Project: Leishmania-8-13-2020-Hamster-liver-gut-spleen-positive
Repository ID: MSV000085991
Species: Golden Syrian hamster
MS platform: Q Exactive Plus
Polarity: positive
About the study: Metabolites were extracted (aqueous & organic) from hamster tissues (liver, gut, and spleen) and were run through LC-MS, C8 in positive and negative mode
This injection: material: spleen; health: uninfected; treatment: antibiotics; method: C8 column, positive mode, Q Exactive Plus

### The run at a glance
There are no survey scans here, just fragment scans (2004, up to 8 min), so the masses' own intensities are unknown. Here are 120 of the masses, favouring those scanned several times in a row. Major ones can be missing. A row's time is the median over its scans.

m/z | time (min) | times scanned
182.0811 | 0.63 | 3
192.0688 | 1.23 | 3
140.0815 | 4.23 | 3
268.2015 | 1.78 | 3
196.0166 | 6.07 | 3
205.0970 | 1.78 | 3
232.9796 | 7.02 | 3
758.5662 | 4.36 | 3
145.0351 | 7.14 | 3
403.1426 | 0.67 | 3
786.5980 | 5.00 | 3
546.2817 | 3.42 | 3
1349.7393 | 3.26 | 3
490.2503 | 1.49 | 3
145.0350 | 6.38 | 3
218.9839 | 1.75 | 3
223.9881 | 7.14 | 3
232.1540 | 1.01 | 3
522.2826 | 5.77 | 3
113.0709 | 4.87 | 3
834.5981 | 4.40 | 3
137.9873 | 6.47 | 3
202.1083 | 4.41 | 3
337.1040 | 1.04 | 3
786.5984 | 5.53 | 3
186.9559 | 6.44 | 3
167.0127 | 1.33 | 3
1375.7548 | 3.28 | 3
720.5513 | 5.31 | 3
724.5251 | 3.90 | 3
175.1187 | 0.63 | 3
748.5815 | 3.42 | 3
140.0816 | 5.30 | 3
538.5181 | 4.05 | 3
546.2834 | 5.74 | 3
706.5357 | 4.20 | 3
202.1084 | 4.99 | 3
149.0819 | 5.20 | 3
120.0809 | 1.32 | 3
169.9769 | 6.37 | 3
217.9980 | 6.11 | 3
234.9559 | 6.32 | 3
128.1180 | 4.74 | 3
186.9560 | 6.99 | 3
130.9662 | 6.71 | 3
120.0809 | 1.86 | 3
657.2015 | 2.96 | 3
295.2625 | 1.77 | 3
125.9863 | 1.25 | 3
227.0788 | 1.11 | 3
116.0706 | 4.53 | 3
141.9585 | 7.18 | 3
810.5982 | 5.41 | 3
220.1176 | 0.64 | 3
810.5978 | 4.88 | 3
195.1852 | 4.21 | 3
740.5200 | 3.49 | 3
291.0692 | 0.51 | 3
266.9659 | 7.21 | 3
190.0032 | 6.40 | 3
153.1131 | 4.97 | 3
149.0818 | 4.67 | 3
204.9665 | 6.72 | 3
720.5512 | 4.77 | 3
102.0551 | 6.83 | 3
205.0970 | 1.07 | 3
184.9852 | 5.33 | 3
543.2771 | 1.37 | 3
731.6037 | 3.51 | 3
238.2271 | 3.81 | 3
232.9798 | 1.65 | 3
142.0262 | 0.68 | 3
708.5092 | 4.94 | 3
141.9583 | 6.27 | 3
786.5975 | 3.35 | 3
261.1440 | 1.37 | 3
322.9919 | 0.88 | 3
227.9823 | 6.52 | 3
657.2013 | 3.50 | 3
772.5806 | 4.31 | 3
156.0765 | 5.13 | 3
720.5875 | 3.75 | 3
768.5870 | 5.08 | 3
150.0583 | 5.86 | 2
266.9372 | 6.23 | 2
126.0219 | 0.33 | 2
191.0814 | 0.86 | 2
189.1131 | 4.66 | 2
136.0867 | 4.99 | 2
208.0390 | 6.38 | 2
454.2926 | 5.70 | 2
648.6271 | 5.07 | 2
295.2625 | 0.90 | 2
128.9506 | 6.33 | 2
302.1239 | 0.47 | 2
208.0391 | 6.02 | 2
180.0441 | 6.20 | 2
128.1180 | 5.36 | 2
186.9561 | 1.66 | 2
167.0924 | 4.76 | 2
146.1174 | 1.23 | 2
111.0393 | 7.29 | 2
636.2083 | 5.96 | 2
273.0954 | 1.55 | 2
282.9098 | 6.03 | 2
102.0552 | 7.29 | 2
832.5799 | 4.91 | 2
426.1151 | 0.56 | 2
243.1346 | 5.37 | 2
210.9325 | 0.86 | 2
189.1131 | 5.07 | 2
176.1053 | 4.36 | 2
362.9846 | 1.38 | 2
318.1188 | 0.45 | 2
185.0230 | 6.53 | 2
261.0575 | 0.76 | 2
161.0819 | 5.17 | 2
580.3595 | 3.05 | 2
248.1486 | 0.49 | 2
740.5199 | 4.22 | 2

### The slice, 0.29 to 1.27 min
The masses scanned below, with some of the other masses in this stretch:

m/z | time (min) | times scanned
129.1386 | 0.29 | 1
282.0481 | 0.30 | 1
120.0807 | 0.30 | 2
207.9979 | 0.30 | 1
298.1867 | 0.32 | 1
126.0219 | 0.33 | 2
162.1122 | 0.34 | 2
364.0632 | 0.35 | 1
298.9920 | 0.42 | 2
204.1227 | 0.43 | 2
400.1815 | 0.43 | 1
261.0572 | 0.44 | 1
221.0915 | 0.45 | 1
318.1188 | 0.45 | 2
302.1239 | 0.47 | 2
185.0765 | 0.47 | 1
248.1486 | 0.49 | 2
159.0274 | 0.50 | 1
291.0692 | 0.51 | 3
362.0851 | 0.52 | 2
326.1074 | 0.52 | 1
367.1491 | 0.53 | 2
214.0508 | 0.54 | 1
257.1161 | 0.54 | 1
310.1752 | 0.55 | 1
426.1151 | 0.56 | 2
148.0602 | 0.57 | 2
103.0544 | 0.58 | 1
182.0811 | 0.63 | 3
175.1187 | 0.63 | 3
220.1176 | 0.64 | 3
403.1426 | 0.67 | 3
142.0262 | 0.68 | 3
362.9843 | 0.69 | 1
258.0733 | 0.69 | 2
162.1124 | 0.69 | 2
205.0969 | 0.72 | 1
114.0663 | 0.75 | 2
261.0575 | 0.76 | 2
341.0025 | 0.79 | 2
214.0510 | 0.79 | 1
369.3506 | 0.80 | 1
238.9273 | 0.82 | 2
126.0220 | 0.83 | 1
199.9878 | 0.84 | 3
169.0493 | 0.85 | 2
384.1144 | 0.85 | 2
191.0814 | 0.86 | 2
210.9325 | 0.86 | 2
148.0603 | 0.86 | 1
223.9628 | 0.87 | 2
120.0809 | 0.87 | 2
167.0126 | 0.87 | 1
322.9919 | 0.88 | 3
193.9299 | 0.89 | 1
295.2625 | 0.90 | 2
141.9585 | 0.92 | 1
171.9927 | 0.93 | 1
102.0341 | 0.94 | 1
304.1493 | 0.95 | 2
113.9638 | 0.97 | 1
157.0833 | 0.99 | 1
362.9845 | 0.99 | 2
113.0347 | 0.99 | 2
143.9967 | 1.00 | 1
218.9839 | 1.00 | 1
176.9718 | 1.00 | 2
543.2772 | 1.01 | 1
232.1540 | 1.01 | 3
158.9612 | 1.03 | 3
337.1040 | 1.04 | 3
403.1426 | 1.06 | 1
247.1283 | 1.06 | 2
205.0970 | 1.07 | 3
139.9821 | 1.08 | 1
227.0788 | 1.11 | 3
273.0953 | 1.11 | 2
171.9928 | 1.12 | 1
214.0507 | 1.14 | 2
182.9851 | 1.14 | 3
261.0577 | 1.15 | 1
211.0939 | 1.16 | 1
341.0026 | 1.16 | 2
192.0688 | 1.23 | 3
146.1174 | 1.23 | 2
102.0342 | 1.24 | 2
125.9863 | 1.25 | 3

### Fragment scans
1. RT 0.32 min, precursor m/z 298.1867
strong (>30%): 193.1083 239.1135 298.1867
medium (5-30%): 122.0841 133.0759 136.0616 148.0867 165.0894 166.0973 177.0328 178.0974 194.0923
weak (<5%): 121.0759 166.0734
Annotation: Best ion formula, uncertain: C13H24N5O3+. Class: Carboxylic acids and derivatives.
Peaks:
- m/z 121.0759 C7H9N2+ loss of C6H15N3O3
- m/z 133.0759 C8H9N2+ loss of C5H15N3O3
- m/z 136.0616 C5H6N5+ loss of C8H18O3
- m/z 148.0867 C8H10N3+ loss of C5H14N2O3
- m/z 165.0894 C8H11N3O+•
- m/z 166.0734 C6H8N5O+ loss of C7H16O2
- m/z 166.0973 C8H12N3O+ loss of C5H12N2O2
- m/z 178.0974 C9H12N3O+ loss of C4H12N2O2
- m/z 193.1083 C9H13N4O+ loss of C4H11NO2
- m/z 194.0923 C9H12N3O2+ loss of C4H12N2O
- m/z 239.1135 C10H15N4O3+ loss of C3H9N
- m/z 298.1867 precursor
Possible structures for C13H24N5O3 [M]+ (probability):
- Diphthamide, C[N+](C)(C)C(CCc1nc(CC(N)C(=O)O)c[nH]1)C(N)=O, p=26%
- none of these, p=74%

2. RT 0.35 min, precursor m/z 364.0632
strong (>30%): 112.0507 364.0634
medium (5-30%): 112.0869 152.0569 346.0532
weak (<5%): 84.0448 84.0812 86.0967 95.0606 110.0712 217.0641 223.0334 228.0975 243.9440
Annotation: Mass differences fit H2O to 346.0532. Small ions: 112.0869 C5H10N3+, 112.0507 C4H6N3O+. Formula: undetermined. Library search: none.

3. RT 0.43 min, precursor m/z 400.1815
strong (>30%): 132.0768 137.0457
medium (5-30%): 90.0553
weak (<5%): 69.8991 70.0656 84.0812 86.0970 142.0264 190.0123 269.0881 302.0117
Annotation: Small ions: 90.0553 C3H8NO2+. Formula: undetermined. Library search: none.

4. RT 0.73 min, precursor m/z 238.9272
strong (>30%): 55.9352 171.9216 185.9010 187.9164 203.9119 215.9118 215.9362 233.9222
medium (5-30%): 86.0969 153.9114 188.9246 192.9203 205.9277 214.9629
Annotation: Likely inorganic or metal-containing ion.

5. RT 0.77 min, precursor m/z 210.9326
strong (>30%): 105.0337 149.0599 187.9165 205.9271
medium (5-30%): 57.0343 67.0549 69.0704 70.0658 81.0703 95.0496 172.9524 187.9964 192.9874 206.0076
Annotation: Formula: undetermined. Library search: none.

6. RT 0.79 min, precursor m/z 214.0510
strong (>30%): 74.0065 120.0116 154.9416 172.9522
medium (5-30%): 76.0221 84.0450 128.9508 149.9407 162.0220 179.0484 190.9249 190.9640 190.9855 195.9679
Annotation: Formula: undetermined. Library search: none.

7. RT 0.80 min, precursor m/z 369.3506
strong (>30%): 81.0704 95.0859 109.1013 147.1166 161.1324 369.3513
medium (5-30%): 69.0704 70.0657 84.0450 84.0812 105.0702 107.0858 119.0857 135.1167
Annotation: Small ions: 161.1324 C12H17+, 147.1166 C11H15+, 135.1167 C10H15+, 119.0857 C9H11+, 109.1013 C8H13+, 107.0858 C8H11+, 105.0702 C8H9+, 95.0859 C7H11+, 84.0812 C5H10N+, 84.0450 C4H6NO+, 81.0704 C6H9+, 70.0657 C4H8N+, 69.0704 C5H9+. Often a marker: 84.0812 (lysine or pipecolate immonium), 84.0450 (glutamate or glutamine fragment), 70.0657 (proline immonium); isomers are possible. Formula: undetermined. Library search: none.

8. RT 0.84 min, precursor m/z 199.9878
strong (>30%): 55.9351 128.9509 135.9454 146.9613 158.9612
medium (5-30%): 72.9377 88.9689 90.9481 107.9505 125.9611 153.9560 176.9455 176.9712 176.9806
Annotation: Likely inorganic or metal-containing ion.

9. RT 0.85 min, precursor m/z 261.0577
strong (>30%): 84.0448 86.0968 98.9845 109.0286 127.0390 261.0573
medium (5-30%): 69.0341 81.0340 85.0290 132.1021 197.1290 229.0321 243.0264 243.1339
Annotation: Mass differences fit CH4O to 229.0321. Small ions: 85.0290 C4H5O2+, 81.0340 C5H5O+, 69.0341 C4H5O+. Formula: undetermined. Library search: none.

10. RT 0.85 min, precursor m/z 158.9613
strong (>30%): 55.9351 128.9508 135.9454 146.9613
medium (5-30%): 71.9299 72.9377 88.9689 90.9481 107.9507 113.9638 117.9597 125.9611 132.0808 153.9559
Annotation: Likely inorganic or metal-containing ion.

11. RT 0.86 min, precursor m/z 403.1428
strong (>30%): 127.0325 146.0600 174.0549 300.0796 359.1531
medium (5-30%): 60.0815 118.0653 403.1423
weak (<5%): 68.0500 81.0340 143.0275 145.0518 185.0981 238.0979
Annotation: Ranked ion formulas (unconfirmed): C19H23N4O4S+ 0.68. Top candidate: [M+H]+ of C19H22N4O4S. If C19H23N4O4S+: peaks explained: 359.1531 C18H23N4O2S+, 300.0796 C15H14N3O2S+, 174.0549 C10H8NO2+, 146.0600 C9H8NO+, 127.0325 C5H7N2S+, 118.0653 C8H8N+, 60.0815 C3H10N+. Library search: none.

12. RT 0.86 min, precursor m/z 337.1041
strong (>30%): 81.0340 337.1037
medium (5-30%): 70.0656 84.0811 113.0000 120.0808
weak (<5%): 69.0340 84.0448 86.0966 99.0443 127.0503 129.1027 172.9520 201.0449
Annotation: Small ions: 120.0808 C8H10N+, 84.0811 C5H10N+, 81.0340 C5H5O+, 70.0656 C4H8N+. Formula: undetermined. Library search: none.

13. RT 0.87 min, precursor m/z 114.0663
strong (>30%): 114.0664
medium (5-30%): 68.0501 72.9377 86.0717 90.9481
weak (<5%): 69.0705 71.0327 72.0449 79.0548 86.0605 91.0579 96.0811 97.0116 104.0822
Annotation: Best ion formula, uncertain: C4H8N3O+.

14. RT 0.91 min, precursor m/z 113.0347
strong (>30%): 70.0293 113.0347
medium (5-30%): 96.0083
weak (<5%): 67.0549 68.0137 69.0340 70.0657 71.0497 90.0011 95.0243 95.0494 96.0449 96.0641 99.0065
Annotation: [M+H]+ of C4H4N2O2; best candidate, uncertain: Uracil, O=c1cc[nH]c(=O)[nH]1. Class: Diazines.
Peaks:
- m/z 70.0293 C3H4NO+ loss of HNCO
- m/z 95.0243 C4H3N2O+ loss of H2O
- m/z 96.0083 C4H2NO2+ loss of NH3
- m/z 113.0347 precursor
Possible structures for C4H4N2O2 [M+H]+ (probability):
- Uracil, O=c1cc[nH]c(=O)[nH]1, p=66%
- none of these, p=34%

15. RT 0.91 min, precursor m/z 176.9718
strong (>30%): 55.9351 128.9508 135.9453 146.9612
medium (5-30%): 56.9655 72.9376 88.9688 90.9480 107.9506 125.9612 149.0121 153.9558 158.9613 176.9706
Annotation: Likely inorganic or metal-containing ion.

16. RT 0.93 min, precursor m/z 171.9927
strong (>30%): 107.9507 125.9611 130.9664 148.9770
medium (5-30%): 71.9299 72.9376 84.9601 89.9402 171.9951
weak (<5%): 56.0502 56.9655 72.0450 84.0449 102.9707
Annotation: Likely inorganic or metal-containing ion.

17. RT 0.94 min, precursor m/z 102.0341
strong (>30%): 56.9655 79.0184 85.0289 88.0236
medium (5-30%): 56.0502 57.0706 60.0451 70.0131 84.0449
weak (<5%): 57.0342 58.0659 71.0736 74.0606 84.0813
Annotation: Formula: undetermined. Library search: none.

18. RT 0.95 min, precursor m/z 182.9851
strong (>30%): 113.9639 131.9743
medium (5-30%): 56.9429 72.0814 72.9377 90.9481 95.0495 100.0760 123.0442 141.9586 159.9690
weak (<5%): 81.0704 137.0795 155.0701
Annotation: Likely inorganic or metal-containing ion.

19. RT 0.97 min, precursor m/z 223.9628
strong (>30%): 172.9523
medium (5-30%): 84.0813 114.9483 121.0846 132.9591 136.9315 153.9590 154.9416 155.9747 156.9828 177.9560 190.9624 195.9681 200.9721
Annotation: Likely inorganic or metal-containing ion.

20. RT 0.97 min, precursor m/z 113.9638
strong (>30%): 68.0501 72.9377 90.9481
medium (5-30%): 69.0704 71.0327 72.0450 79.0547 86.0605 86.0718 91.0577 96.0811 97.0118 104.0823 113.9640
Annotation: Likely iron adduct ion: FeC2H4NO+.

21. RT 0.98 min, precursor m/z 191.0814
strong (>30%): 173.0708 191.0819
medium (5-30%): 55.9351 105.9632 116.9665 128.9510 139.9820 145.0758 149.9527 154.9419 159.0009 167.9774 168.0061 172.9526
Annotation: Ion C10H11N2O2+, likely [M+H]+ of C10H10N2O2; structure open.

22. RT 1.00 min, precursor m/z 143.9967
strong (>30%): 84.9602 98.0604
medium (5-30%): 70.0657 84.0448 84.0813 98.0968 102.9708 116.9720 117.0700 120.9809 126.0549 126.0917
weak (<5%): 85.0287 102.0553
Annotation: Likely calcium adduct ion: CaC4H5N2Na+. This scan alone may not settle the call.

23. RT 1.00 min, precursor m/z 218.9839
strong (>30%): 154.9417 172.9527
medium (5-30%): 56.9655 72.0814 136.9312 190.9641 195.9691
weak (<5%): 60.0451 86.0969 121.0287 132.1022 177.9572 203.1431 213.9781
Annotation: Likely inorganic or metal-containing ion.

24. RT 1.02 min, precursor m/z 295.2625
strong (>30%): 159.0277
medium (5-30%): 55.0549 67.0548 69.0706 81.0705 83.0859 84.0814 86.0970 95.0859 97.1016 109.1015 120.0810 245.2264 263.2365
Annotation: Mass differences fit CH4O to 263.2365. Small ions: 109.1015 C8H13+, 97.1016 C7H13+, 95.0859 C7H11+, 86.0970 C5H12N+, 84.0814 C5H10N+, 83.0859 C6H11+, 81.0705 C6H9+, 69.0706 C5H9+, 67.0548 C5H7+, 55.0549 C4H7+. Formula: undetermined. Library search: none.

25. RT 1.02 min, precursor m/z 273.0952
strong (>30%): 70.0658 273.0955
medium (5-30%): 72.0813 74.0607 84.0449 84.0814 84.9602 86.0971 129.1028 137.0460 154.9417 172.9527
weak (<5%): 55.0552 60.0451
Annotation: Best ion formula, uncertain: C11H14N4NaO3+. This ion alone may not settle the call.
Peaks:
- m/z 55.0552 C4H7+
- m/z 60.0451 C2H6NO+
- m/z 70.0658 C4H8N+
- m/z 72.0813 C4H10N+
- m/z 74.0607 C3H8NO+ loss of C8H6N3NaO2
- m/z 84.0449 C4H6NO+ loss of C7H8N3NaO2
- m/z 84.0814 C5H10N+ loss of C6H4N3NaO3
- m/z 86.0971 C5H12N+ loss of C6H2N3NaO3
- m/z 137.0460 C5H5N4O+ loss of C6H9NaO2
- m/z 273.0955 precursor

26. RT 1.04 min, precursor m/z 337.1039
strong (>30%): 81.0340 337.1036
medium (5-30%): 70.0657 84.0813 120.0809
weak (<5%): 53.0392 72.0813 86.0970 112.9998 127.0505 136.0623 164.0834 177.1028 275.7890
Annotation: Small ions: 120.0809 C8H10N+, 84.0813 C5H10N+, 81.0340 C5H5O+, 70.0657 C4H8N+. Often a marker: 120.0809 (phenylalanine immonium), 70.0657 (proline immonium); isomers are possible. Formula: undetermined. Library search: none.

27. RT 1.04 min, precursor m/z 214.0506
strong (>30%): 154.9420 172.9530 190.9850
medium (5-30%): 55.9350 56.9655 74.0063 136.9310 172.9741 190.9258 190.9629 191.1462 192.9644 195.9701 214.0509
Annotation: Composition C7H13NNaO3S+; not identified further. This ion alone may not settle the call. Much of the strong signal is not assigned to this ion.

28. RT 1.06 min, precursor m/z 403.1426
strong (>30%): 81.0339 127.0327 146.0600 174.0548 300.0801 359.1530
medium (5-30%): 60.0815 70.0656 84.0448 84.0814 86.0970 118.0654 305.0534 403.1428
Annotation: Ranked ion formulas (unconfirmed): C19H23N4O4S+ 0.60. Top candidate: [M+H]+ of C19H22N4O4S. If C19H23N4O4S+: peaks explained: 359.1530 C18H23N4O2S+, 300.0801 C15H14N3O2S+, 174.0548 C10H8NO2+, 146.0600 C9H8NO+, 127.0327 C5H7N2S+, 118.0654 C8H8N+, 86.0970 C5H12N+, 84.0814 C5H10N+, 84.0448 C4H6NO+, 81.0339 C5H5O+, 70.0656 C4H8N+, 60.0815 C3H10N+. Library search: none.

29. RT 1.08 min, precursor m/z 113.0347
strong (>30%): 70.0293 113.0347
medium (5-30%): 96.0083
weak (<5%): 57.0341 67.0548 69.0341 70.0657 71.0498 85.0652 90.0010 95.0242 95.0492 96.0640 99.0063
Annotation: [M+H]+ of C4H4N2O2; best candidate, uncertain: Uracil, O=c1cc[nH]c(=O)[nH]1.
Peaks:
- m/z 70.0293 C3H4NO+ loss of HNCO
- m/z 95.0242 C4H3N2O+ loss of H2O
- m/z 96.0083 C4H2NO2+ loss of NH3
- m/z 113.0347 precursor
Possible structures for C4H4N2O2 [M+H]+ (probability):
- Uracil, O=c1cc[nH]c(=O)[nH]1, p=66%
- none of these, p=34%

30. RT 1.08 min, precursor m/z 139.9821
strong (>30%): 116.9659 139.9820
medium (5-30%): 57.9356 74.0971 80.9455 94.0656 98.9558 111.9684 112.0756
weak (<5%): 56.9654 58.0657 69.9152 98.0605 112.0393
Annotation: Likely inorganic or metal-containing ion.

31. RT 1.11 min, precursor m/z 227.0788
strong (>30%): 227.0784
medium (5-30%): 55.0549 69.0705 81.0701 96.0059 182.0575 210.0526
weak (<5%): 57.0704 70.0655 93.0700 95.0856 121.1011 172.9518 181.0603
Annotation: [M+Na]+ of C11H12N2O2, probably Tryptophan, NC(Cc1c[nH]c2ccccc12)C(=O)O.
Peaks:
- m/z 55.0549 C4H7+ loss of C7H5N2NaO2
- m/z 57.0704 C4H9+ loss of C7H3N2NaO2
- m/z 69.0705 C5H9+ loss of C6H3N2NaO2
- m/z 70.0655 C4H8N+ loss of C7H4NNaO2
- m/z 81.0701 C6H9+ loss of C5H3N2NaO2
- m/z 93.0700 C7H9+ loss of C4H3N2NaO2
- m/z 95.0856 C7H11+ loss of C4HN2NaO2
- m/z 96.0059 C2H3NNaO2+ loss of C9H9N
- m/z 182.0575 C10H9NNaO+ loss of CH3NO
- m/z 210.0526 C11H9NNaO2+ loss of NH3
- m/z 227.0784 precursor
Possible structures for C11H12N2O2 [M+Na]+ (probability):
- Tryptophan, NC(Cc1c[nH]c2ccccc12)C(=O)O, p=79%
- none of these, p=21%

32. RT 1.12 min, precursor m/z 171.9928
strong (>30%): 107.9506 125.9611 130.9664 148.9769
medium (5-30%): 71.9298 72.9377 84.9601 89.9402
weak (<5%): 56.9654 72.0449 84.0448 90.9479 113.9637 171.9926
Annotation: Likely inorganic or metal-containing ion.

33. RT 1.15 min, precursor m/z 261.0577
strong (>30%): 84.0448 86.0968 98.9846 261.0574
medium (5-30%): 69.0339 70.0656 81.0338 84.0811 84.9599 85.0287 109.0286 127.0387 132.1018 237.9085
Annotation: Small ions: 85.0287 C4H5O2+, 81.0338 C5H5O+, 69.0339 C4H5O+. Formula: undetermined. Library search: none.

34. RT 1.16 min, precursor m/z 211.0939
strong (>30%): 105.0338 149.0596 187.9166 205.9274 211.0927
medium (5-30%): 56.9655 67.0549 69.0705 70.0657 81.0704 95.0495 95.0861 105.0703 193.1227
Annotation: Small ions: 95.0861 C7H11+, 81.0704 C6H9+, 69.0705 C5H9+, 67.0549 C5H7+. Formula: undetermined. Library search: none.

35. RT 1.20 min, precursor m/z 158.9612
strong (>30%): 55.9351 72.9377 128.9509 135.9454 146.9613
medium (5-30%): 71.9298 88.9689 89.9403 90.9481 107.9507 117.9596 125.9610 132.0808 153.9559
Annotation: Likely inorganic or metal-containing ion.

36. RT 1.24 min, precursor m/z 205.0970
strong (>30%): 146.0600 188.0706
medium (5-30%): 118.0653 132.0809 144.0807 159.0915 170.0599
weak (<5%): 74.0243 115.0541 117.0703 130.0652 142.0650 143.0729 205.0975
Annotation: Comes out with scan 31, and together they fit one molecule, C11H12N2O2, as [M+Na]+ there and [M+H]+ here. Neutral formula C11H12N2O2 ([M+H]+); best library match Tryptophan, SMILES NC(Cc1c[nH]c2ccccc12)C(=O)O. Alternative with the same formula: O=C(O)CNCc1c[nH]c2ccccc12.
Peaks:
- m/z 74.0243 C2H4NO2+ loss of C9H9N
- m/z 115.0541 C9H7+ loss of C2H6N2O2
- m/z 118.0653 C8H8N+ loss of C3H5NO2
- m/z 130.0652 C9H8N+ loss of C2H5NO2
- m/z 132.0809 C9H10N+ loss of C2H3NO2
- m/z 142.0650 C10H8N+ loss of CH5NO2
- m/z 144.0807 C10H10N+ loss of CH3NO2
- m/z 146.0600 C9H8NO+ loss of C2H5NO
- m/z 159.0915 C10H11N2+ loss of CH2O2
- m/z 170.0599 C11H8NO+ loss of H2O + NH3
- m/z 188.0706 C11H10NO2+ loss of NH3
- m/z 205.0975 precursor

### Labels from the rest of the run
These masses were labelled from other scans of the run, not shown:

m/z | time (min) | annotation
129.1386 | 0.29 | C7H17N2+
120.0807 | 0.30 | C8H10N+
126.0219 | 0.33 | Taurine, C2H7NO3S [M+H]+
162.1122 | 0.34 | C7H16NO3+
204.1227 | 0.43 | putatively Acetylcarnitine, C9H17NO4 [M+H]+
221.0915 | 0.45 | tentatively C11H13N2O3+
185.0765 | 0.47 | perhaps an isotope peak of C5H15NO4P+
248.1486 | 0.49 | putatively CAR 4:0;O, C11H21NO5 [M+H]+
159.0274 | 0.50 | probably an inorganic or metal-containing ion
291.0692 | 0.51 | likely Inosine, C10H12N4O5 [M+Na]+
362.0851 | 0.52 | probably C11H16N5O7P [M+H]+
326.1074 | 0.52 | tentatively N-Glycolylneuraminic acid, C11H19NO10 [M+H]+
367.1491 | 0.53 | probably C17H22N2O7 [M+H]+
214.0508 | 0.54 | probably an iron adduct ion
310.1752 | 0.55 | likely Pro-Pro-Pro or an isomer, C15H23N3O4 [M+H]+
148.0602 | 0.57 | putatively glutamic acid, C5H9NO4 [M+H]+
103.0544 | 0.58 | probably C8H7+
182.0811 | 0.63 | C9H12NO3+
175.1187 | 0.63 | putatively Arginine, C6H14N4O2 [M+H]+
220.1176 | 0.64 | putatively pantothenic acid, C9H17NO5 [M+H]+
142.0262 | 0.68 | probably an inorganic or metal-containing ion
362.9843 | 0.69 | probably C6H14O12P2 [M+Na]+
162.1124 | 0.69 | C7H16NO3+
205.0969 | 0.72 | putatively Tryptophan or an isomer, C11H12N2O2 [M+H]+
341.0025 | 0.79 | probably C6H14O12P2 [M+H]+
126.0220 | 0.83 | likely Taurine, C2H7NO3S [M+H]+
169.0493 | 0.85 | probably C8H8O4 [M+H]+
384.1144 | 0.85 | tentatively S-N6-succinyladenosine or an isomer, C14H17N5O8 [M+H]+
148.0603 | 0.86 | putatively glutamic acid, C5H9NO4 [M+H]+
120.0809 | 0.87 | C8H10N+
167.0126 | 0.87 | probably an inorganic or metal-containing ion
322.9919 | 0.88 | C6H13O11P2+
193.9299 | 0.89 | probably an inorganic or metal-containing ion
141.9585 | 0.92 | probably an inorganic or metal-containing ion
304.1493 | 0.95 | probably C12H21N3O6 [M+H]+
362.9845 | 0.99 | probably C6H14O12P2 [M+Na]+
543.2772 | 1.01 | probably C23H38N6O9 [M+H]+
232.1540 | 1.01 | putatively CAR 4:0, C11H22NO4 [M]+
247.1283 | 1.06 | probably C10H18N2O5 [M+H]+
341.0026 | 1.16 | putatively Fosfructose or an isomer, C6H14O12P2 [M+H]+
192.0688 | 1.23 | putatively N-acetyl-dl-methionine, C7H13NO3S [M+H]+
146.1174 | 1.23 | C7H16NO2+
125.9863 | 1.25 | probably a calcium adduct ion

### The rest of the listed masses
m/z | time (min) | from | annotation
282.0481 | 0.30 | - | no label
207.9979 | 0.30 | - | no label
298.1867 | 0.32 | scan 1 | tentatively C13H24N5O3+
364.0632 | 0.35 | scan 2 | no label
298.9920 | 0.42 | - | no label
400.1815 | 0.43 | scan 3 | no label
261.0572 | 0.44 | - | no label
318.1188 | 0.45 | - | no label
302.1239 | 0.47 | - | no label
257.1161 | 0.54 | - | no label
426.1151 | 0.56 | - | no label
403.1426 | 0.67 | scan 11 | no label
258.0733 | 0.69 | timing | probably [M+K]+ of the molecule that gives 220.1176 (putatively pantothenic acid)
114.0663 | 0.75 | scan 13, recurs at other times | tentatively C4H8N3O+ (perhaps background, or a peak's tail)
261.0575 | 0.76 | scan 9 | no label
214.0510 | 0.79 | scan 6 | no label
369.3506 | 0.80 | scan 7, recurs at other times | no label (perhaps background, or a peak's tail)
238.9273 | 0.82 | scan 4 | probably an inorganic or metal-containing ion
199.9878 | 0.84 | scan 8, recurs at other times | probably an inorganic or metal-containing ion (perhaps background, or a peak's tail)
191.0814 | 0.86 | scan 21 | probably C10H10N2O2 [M+H]+
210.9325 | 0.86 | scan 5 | no label
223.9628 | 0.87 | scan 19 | probably an inorganic or metal-containing ion
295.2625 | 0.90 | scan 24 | no label
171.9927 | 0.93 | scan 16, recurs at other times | probably an inorganic or metal-containing ion (perhaps background, or a peak's tail)
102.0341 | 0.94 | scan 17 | no label
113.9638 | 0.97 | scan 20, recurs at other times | probably an iron adduct ion (perhaps background, or a peak's tail)
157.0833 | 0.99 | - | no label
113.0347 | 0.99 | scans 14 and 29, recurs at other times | tentatively Uracil, C4H4N2O2 [M+H]+ (perhaps background, or a peak's tail)
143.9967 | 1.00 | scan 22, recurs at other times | probably a calcium adduct ion (perhaps background, or a peak's tail)
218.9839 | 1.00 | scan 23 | probably an inorganic or metal-containing ion
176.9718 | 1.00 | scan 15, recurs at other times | probably an inorganic or metal-containing ion (perhaps background, or a peak's tail)
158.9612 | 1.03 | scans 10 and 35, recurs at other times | probably an inorganic or metal-containing ion (perhaps background, or a peak's tail)
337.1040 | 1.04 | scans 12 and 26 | no label
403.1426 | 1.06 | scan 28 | no label
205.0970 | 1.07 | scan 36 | putatively Tryptophan or an isomer, C11H12N2O2 [M+H]+
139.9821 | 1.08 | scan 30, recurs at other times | probably an inorganic or metal-containing ion (perhaps background, or a peak's tail)
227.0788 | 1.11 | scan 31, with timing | probably [M+Na]+ of the molecule that gives 205.0970 (putatively Tryptophan or an isomer)
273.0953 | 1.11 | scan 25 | tentatively C11H14N4NaO3+
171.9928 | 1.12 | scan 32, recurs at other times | probably an inorganic or metal-containing ion (perhaps background, or a peak's tail)
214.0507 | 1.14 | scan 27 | probably C7H13NNaO3S+ (the spectrum may be mixed)
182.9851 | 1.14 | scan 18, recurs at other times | probably an inorganic or metal-containing ion (perhaps background, or a peak's tail)
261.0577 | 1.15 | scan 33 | no label
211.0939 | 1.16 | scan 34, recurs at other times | no label (perhaps background, or a peak's tail)
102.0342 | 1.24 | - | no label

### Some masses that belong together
- At 0.64 min, 2 masses probably come from one molecule, putatively pantothenic acid (C9H17NO5): 220.1176 [M+H]+ and 258.0733 [M+K]+.
- At 1.07 min, 2 masses probably come from one molecule, putatively Tryptophan or an isomer (C11H12N2O2): 205.0970 [M+H]+ and 227.0788 [M+Na]+.